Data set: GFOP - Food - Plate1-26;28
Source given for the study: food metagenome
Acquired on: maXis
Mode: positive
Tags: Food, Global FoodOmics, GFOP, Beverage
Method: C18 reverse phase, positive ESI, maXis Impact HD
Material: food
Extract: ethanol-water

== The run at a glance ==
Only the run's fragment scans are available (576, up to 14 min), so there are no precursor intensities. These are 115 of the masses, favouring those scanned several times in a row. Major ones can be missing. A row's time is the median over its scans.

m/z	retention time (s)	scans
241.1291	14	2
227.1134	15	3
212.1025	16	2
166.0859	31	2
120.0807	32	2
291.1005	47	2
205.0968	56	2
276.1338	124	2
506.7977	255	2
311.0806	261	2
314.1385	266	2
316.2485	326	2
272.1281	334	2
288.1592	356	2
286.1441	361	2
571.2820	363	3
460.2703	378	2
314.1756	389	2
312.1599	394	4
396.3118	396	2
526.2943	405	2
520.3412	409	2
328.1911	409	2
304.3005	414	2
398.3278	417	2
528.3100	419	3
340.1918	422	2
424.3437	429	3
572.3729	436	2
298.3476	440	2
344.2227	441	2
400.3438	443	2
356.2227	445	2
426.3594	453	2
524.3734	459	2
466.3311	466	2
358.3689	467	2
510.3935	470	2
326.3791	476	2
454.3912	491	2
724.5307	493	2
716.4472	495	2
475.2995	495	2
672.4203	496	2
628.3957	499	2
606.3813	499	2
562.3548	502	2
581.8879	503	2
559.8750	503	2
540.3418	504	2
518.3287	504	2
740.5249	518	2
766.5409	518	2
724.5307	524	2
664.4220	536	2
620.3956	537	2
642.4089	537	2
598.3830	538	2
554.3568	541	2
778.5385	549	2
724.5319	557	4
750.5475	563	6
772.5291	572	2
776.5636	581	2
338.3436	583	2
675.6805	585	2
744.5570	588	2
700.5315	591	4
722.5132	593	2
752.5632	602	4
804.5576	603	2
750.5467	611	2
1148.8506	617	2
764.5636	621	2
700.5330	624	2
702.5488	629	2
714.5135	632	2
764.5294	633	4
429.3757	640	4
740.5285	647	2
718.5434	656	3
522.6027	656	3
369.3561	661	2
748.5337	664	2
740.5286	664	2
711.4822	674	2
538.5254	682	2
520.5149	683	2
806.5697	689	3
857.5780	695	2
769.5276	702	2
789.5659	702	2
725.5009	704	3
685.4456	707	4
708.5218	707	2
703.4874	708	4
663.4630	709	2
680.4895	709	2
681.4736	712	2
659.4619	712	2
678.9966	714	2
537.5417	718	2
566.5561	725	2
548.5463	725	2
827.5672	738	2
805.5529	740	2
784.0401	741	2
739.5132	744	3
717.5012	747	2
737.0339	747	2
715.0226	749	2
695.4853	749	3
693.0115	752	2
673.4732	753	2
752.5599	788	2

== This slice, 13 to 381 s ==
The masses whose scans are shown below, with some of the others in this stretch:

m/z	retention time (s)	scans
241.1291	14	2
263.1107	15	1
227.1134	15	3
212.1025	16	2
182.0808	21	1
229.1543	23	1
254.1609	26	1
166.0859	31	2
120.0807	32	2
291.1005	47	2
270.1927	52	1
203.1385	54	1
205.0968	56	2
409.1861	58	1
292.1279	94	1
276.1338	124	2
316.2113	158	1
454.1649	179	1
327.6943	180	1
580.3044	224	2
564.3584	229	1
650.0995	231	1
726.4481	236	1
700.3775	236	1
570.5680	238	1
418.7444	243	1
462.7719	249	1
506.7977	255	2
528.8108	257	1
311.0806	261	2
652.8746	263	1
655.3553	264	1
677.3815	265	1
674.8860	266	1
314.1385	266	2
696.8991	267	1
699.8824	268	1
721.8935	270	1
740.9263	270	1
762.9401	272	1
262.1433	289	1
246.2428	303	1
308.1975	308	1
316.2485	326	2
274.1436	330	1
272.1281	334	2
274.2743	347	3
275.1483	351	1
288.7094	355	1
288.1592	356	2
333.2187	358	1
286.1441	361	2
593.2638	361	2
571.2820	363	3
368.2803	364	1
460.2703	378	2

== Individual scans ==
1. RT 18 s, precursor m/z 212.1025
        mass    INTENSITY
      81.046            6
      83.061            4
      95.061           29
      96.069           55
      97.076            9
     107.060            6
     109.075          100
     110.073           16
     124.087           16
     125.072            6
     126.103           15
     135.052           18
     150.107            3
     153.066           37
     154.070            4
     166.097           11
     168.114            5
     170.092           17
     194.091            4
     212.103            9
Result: [M+H]+ of C9H13N3O3, probably N-Acetyl-3-methylhistidine, CC(=O)NC(Cc1cncn1C)C(=O)O. Estimated probability 0.78.
Assigned peaks:
  81.046: C4H5N2+ (*c1cncn1C)
  95.061: C5H7N2+ (*Cc1cncn1C)
  97.076: C5H9N2+ (*Cc1cncn1C)
  107.060: C6H7N2+
  109.075: C6H9N2+
  124.087: C6H10N3+ (C3H4O3 lost)
  125.072: C6H9N2O+ (C3H5NO2 lost)
  126.103: C6H12N3+ (C3H2O3 lost)
  153.066: C7H9N2O2+ (*C(Cc1cncn1C)C(=O)O)
  166.097: C8H12N3O+ (CH2O2 lost)
  168.114: C8H14N3O+ (CO2 lost)
  170.092: C7H12N3O2+ (C2H2O lost)
  194.091: C9H12N3O2+ (H2O lost)
  212.103: C9H14N3O3+ precursor
Candidates for C9H13N3O3 [M+H]+, with the chance of each:
  N-Acetyl-3-methylhistidine, CC(=O)NC(Cc1cncn1C)C(=O)O 78%
  N-Acetyl-1-methyl-histidine, CC(=O)NC(Cc1cn(C)cn1)C(=O)O 3%
  none of these 19%

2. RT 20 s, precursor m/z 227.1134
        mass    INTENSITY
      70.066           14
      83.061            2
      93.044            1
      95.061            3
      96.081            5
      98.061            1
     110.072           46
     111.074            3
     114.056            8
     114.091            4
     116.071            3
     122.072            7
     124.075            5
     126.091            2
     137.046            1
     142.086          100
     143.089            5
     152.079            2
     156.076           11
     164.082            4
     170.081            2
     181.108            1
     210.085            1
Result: [M+H]+ of C9H14N4O3, probably Carnosine, NCCC(=O)NC(Cc1cnc[nH]1)C(=O)O. Estimated probability 0.82.
Assigned peaks:
  70.066: C4H8N+
  96.081: C6H10N+
  110.072: C5H8N3+ histidine immonium
  114.056: C5H8NO2+
  114.091: C6H12NO+
  122.072: C6H8N3+
  124.075: C7H10NO+
  142.086: C7H12NO2+ (C2H3N3O lost)
  156.076: C6H10N3O2+ (*NC(Cc1cnc[nH]1)C(=O)O)
Candidates for C9H14N4O3 [M+H]+, with the chance of each:
  Carnosine, NCCC(=O)NC(Cc1cnc[nH]1)C(=O)O 82%
  none of these 18%

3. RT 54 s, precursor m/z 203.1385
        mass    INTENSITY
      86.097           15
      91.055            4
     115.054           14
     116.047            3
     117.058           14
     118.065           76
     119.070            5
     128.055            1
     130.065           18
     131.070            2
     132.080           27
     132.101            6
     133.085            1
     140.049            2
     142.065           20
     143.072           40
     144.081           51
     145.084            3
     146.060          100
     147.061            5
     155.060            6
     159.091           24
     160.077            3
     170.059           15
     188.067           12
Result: Ion formula C9H19N2O3+; adduct and structure open. Some main peaks are unassigned, so the spectrum may be mixed.

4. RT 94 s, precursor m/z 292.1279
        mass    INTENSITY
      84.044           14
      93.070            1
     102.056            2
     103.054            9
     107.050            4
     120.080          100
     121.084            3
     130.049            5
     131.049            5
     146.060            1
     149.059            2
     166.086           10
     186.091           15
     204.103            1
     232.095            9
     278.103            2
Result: Ion formula C14H18N3O4+; adduct and structure open. A better scan would help confirm this. Estimated probability 0.90.
Assigned peaks:
  84.044: C4H6NO+
  103.054: C8H7+
  107.050: C7H7O+
  120.080: C8H10N+
  130.049: C5H8NO3+
  131.049: C9H7O+
  166.086: C9H12NO2+
  186.091: C12H12NO+
  232.095: C13H14NO3+ (CH4N2O lost)

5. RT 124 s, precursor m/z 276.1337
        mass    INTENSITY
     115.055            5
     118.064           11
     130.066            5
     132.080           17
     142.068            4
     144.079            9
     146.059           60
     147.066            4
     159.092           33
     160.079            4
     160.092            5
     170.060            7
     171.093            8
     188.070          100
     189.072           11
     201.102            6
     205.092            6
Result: Likely Alanyl-tryptophan, CC(N)C(=O)NC(Cc1c[nH]c2ccccc12)C(=O)O or a close isomer (C14H17N3O3, [M+H]+). Estimated probability 0.71.
Assigned peaks:
  115.055: C9H7+
  118.064: C8H8N+
  130.066: C9H8N+
  132.080: C9H10N+
  146.059: C9H8NO+
  159.092: C10H11N2+
  170.060: C11H8NO+
  171.093: C11H11N2+
  188.070: C11H10NO2+ (C3H8N2O lost)
  201.102: C12H13N2O+ (C2H5NO2 lost)

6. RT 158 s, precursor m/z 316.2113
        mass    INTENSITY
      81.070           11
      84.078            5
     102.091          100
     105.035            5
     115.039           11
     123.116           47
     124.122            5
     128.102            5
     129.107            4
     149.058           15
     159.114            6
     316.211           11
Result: C16H30NO5+; most likely C16H29NO5 as [M+H]+. No structure assigned. Estimated probability 0.89.
Assigned peaks:
  81.070: C6H9+
  102.091: C5H12NO+
  105.035: C7H5O+
  115.039: C5H7O3+
  123.116: C9H15+
  149.058: C9H9O2+
  316.211: C16H30NO5+ precursor
Candidates for C16H29NO5 [M+H]+, with the chance of each:
  COC(=O)CCC(=O)OCCN1C(C)(C)CC(O)CC1(C)C 11%
  CC1(C)CC(OC(=O)CCCC(=O)O)CC(C)(C)N1CCO (in silico) 3%
  COC(=O)CCC(=O)OC1CC(C)(C)N(CCO)C(C)(C)C1 (in silico) 3%
  none of these 83%

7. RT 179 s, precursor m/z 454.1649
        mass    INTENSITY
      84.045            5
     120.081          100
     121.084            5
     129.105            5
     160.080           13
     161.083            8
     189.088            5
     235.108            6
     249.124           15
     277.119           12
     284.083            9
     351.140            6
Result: C20H28N3O7S+; most likely C20H27N3O7S as [M+H]+. No structure assigned. Estimated probability 0.80.
Assigned peaks:
  84.045: C4H6NO+
  120.081: C8H10N+
  160.080: C7H14NOS+
  189.088: C7H13N2O4+
  235.108: C12H15N2O3+
  277.119: C14H17N2O4+
  351.140: C17H23N2O4S+
Candidates for C20H27N3O7S [M+H]+, with the chance of each:
  C=CC[S+]([O-])CC(NC(=O)C(Cc1ccccc1)NC(=O)CCC(N)C(=O)O)C(=O)O (in silico) 16%
  none of these 84%

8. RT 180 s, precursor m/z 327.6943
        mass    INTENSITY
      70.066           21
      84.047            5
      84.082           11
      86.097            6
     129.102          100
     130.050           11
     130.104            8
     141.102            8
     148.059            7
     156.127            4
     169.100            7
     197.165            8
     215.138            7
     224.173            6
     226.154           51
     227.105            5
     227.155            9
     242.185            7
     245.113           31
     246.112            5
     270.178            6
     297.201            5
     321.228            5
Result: Low-mass fragments fit 86.097 C5H12N+, 84.082 C5H10N+, 70.066 C4H8N+. Often a marker: 70.066 (proline immonium); isomers are possible. No formula scored well. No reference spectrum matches.

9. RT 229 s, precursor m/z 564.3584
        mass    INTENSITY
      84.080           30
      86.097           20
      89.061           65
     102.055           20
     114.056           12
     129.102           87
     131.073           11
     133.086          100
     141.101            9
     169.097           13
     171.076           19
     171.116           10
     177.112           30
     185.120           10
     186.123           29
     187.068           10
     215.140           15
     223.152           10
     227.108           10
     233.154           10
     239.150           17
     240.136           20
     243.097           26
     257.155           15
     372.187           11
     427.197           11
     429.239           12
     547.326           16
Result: Ion formula C24H54NO13+; adduct and structure open. A better scan would help confirm this. Estimated probability 0.95.
Assigned peaks:
  89.061: C4H9O2+
  133.086: C6H13O3+
  171.116: C13H15+
  177.112: C8H17O4+
  223.152: C10H23O5+
  227.108: C15H15O2+
  233.154: C15H21O2+
  239.150: C10H23O6+
  257.155: C17H21O2+

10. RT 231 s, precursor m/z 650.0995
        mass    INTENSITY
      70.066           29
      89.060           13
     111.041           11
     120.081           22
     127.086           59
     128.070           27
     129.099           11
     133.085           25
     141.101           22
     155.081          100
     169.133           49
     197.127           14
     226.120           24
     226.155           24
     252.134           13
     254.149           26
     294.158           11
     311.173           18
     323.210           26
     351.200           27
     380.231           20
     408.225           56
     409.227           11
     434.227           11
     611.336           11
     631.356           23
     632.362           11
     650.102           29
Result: Low-mass fragments fit 89.060 C4H9O2+, 70.066 C4H8N+. Often a marker: 70.066 (proline immonium); isomers are possible. No formula scored well. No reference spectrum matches.

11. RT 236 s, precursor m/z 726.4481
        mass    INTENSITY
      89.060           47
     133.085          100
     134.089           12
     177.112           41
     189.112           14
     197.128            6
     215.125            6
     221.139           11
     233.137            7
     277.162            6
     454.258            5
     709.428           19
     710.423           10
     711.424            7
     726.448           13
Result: C31H68NO17+; most likely C31H64O17 as [M+NH4]+. No structure assigned. Estimated probability 0.79.
Assigned peaks:
  89.060: C4H9O2+
  133.085: C6H13O3+
  177.112: C8H17O4+
  189.112: C9H17O4+
  221.139: C10H21O5+
  233.137: C11H21O5+
  277.162: C13H25O6+
  709.428: C31H65O17+ (NH3 lost)
  710.423: C30H64NO17+ (CH4 lost)
  726.448: C31H68NO17+ precursor
Candidates for C31H64O17 [M+NH4]+, with the chance of each:
  OCCOCCOCCOCCOCCOCCOCCOCC(O)COCCOCCOCCOCCOCCOCCOCCO (in silico) 10%
  none of these 90%

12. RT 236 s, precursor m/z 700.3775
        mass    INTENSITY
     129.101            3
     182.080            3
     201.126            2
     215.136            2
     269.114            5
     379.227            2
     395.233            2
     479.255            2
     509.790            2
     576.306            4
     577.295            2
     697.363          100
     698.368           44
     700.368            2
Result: No formula scored well. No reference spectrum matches.

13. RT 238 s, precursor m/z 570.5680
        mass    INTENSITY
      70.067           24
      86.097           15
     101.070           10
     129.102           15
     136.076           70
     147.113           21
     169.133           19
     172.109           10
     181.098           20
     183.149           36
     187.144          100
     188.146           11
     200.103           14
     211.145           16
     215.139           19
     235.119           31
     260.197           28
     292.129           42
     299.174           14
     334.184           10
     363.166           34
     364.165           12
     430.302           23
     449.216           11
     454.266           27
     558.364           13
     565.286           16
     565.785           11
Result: Low-mass fragments fit 101.070 C4H9N2O+, 86.097 C5H12N+. No formula scored well. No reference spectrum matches.

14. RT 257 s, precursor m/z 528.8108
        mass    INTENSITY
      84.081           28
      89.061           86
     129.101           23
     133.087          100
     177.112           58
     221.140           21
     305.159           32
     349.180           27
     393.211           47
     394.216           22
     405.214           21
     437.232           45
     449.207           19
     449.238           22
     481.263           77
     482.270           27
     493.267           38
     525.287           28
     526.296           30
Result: Low-mass fragments fit 89.061 C4H9O2+, 84.081 C5H10N+. Often a marker: 89.061 (polyethylene glycol unit), 84.081 (lysine or pipecolate immonium); isomers are possible. No formula scored well. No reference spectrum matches.

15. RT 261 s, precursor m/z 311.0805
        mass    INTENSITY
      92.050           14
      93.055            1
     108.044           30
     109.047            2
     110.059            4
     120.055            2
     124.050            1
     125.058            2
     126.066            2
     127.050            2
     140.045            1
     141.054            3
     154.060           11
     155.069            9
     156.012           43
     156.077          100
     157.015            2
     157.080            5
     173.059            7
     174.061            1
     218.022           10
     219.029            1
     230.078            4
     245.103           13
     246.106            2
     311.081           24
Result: [M+H]+ of C12H14N4O4S, probably Sulfadimethoxine, COc1cc(NS(=O)(=O)c2ccc(N)cc2)nc(OC)n1. Estimated probability 0.79.
Assigned peaks:
  92.050: C6H6N+ (*c1ccc(N)cc1)
  108.044: C6H6NO+
  154.060: C6H8N3O2+ (*Nc1cc(OC)nc(OC)n1)
  156.012: C6H6NO2S+ (*S(=O)(=O)c1ccc(N)cc1)
  156.077: C6H10N3O2+ (*Nc1cc(OC)nc(OC)n1)
  218.022: C6H8N3O4S+ (*S(=O)(=O)Nc1cc(OC)nc(OC)n1)
  245.103: C12H13N4O2+ (H2O2S lost)
  311.081: C12H15N4O4S+ precursor
Candidates for C12H14N4O4S [M+H]+, with the chance of each:
  Sulfadimethoxine, COc1cc(NS(=O)(=O)c2ccc(N)cc2)nc(OC)n1 79%
  sulphamoprine, COc1cc(OC)nc(NS(=O)(=O)c2ccc(N)cc2)n1 9%
  Sulfadoxine, COc1ncnc(NS(=O)(=O)c2ccc(N)cc2)c1OC 5%
  none of these 7%

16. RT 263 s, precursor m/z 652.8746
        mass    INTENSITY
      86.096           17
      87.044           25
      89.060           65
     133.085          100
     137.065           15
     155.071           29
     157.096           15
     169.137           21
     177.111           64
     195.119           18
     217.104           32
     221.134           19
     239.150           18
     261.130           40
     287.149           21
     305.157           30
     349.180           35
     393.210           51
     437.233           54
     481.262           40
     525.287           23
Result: Low-mass fragments fit 89.060 C4H9O2+, 87.044 C4H7O2+, 86.096 C5H12N+. Often a marker: 89.060 (polyethylene glycol unit), 86.096 (leucine or isoleucine immonium); isomers are possible. No formula scored well. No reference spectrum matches.

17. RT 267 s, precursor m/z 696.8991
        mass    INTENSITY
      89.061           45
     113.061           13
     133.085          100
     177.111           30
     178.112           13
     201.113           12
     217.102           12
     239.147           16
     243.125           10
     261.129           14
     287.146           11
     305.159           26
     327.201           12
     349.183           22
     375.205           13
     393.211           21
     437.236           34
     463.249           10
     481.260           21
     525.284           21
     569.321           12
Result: Low-mass fragments fit 113.061 C6H9O2+, 89.061 C4H9O2+. Often a marker: 89.061 (polyethylene glycol unit); isomers are possible. No formula scored well. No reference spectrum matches.

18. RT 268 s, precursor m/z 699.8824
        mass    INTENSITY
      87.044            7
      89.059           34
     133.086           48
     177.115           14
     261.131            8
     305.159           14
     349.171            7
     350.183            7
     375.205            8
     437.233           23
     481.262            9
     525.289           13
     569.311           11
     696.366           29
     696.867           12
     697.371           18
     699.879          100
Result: Low-mass fragments fit 89.059 C4H9O2+, 87.044 C4H7O2+. Often a marker: 89.059 (polyethylene glycol unit); isomers are possible. No formula scored well. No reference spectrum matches.

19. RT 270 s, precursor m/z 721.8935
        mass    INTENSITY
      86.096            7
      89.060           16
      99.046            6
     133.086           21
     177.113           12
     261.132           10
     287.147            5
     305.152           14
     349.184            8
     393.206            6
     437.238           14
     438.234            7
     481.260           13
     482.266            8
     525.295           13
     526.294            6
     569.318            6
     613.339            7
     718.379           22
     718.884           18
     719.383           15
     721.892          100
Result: Low-mass fragments fit 99.046 C5H7O2+, 89.060 C4H9O2+, 86.096 C5H12N+. Often a marker: 89.060 (polyethylene glycol unit), 86.096 (leucine or isoleucine immonium); isomers are possible. No formula scored well. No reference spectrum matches.

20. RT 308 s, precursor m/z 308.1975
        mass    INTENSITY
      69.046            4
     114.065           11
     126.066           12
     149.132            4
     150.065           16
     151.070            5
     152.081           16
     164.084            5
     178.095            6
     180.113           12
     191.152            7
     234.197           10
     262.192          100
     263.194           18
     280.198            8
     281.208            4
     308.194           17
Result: C16H26N3O3+; most likely C16H25N3O3 as [M+H]+. No structure assigned. Estimated probability 0.85.
Assigned peaks:
  69.046: C3H5N2+
  114.065: C4H8N3O+
  126.066: C5H8N3O+
  149.132: C11H17+
  150.065: C7H8N3O+
  152.081: C7H10N3O+
  180.113: C9H14N3O+
  234.197: C14H24N3+ (C2H2O3 lost)
  262.192: C15H24N3O+ (CH2O2 lost)
  308.194: C16H26N3O3+ precursor

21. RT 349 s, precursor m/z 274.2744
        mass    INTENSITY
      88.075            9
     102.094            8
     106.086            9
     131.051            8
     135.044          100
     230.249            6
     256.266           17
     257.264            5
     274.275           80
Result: Ion formula C16H36NO2+; adduct and structure open.

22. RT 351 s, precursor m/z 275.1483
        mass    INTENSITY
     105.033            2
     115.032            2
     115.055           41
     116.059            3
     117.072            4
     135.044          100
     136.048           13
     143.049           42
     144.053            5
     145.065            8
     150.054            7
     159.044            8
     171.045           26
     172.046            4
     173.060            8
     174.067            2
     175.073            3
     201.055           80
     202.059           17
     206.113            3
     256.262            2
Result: Tentative composition C16H20NO3+. Estimated probability 0.90. Likely class: Benzodioxoles. What was isolated is the M+1 isotope of that ion.

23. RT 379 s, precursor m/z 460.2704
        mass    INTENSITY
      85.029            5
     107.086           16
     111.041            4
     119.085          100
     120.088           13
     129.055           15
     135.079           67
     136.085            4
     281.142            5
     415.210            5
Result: Tentative composition C26H38NO6+. A better scan would help confirm this. Estimated probability 0.70.
Assigned peaks:
  85.029: C4H5O2+
  107.086: C8H11+
  119.085: C9H11+
  129.055: C6H9O3+
  135.079: C9H11O+
  415.210: C24H31O6+ (C2H7N lost)

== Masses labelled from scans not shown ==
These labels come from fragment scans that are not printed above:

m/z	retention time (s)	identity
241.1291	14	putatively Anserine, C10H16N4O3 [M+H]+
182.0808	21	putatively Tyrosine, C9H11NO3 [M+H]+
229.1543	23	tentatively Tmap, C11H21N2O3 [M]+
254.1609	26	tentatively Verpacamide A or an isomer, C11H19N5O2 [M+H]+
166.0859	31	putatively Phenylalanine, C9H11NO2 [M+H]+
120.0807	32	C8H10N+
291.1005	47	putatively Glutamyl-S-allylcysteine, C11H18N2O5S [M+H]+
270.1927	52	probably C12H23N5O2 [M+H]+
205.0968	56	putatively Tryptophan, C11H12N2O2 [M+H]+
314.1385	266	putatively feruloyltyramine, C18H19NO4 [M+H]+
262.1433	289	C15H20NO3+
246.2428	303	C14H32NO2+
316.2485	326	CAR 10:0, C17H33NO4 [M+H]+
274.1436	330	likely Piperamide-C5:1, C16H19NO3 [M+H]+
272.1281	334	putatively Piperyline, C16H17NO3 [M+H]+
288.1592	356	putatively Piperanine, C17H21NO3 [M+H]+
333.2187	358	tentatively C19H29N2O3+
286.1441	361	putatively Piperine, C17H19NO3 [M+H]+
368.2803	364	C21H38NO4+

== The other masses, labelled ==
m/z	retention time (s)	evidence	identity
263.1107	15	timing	probably [M+Na]+ of the molecule that gives 241.1291 (putatively Anserine)
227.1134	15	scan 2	likely Carnosine, C9H14N4O3 [M+H]+
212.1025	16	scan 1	likely N-Acetyl-3-methylhistidine, C9H13N3O3 [M+H]+
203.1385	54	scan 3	probably C9H19N2O3+ (the spectrum may be mixed)
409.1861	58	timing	probably [2M+H]+ of the molecule that gives 205.0968 (putatively Tryptophan)
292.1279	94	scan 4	probably C14H18N3O4+
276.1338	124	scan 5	likely Alanyl-tryptophan or an isomer, C14H17N3O3 [M+H]+
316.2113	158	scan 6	probably C16H29NO5 [M+H]+
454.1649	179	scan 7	probably C20H27N3O7S [M+H]+
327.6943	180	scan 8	not assigned
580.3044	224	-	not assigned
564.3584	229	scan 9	probably C24H54NO13+
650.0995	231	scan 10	not assigned
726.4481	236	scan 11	probably C31H64O17 [M+NH4]+
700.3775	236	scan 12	not assigned
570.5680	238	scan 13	not assigned
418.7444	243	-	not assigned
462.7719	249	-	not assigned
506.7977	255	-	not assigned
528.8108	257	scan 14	not assigned
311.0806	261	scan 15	likely Sulfadimethoxine, C12H14N4O4S [M+H]+, often an added standard
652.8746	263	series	probably an ethoxylated polymer, one of a series with steps of C2H4O
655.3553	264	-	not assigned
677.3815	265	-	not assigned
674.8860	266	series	probably an ethoxylated polymer, one of a series with steps of C2H4O
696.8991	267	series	probably an ethoxylated polymer, one of a series with steps of C2H4O
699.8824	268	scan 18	not assigned
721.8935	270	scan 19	not assigned
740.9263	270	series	probably an ethoxylated polymer, one of a series with steps of C2H4O
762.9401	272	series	probably an ethoxylated polymer, one of a series with steps of C2H4O
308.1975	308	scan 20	probably C16H25N3O3 [M+H]+
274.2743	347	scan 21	probably C16H36NO2+
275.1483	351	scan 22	perhaps an isotope peak of C16H20NO3+
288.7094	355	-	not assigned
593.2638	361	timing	probably [2M+Na]+ of the molecule that gives 286.1441 (putatively Piperine)
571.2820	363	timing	probably [2M+H]+ of the molecule that gives 286.1441 (putatively Piperine)
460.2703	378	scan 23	tentatively C26H38NO6+

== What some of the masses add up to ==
- At 14 s, 2 masses probably come from one molecule, putatively Anserine (C10H16N4O3): 241.1291 [M+H]+ and 263.1107 [M+Na]+.
- At 56 s, 2 masses probably come from one molecule, putatively Tryptophan (C11H12N2O2): 205.0968 [M+H]+ and 409.1861 [2M+H]+.
- At 361 s, 3 masses probably come from one molecule, putatively Piperine (C17H19NO3): 286.1441 [M+H]+, 571.2820 [2M+H]+ and 593.2638 [2M+Na]+.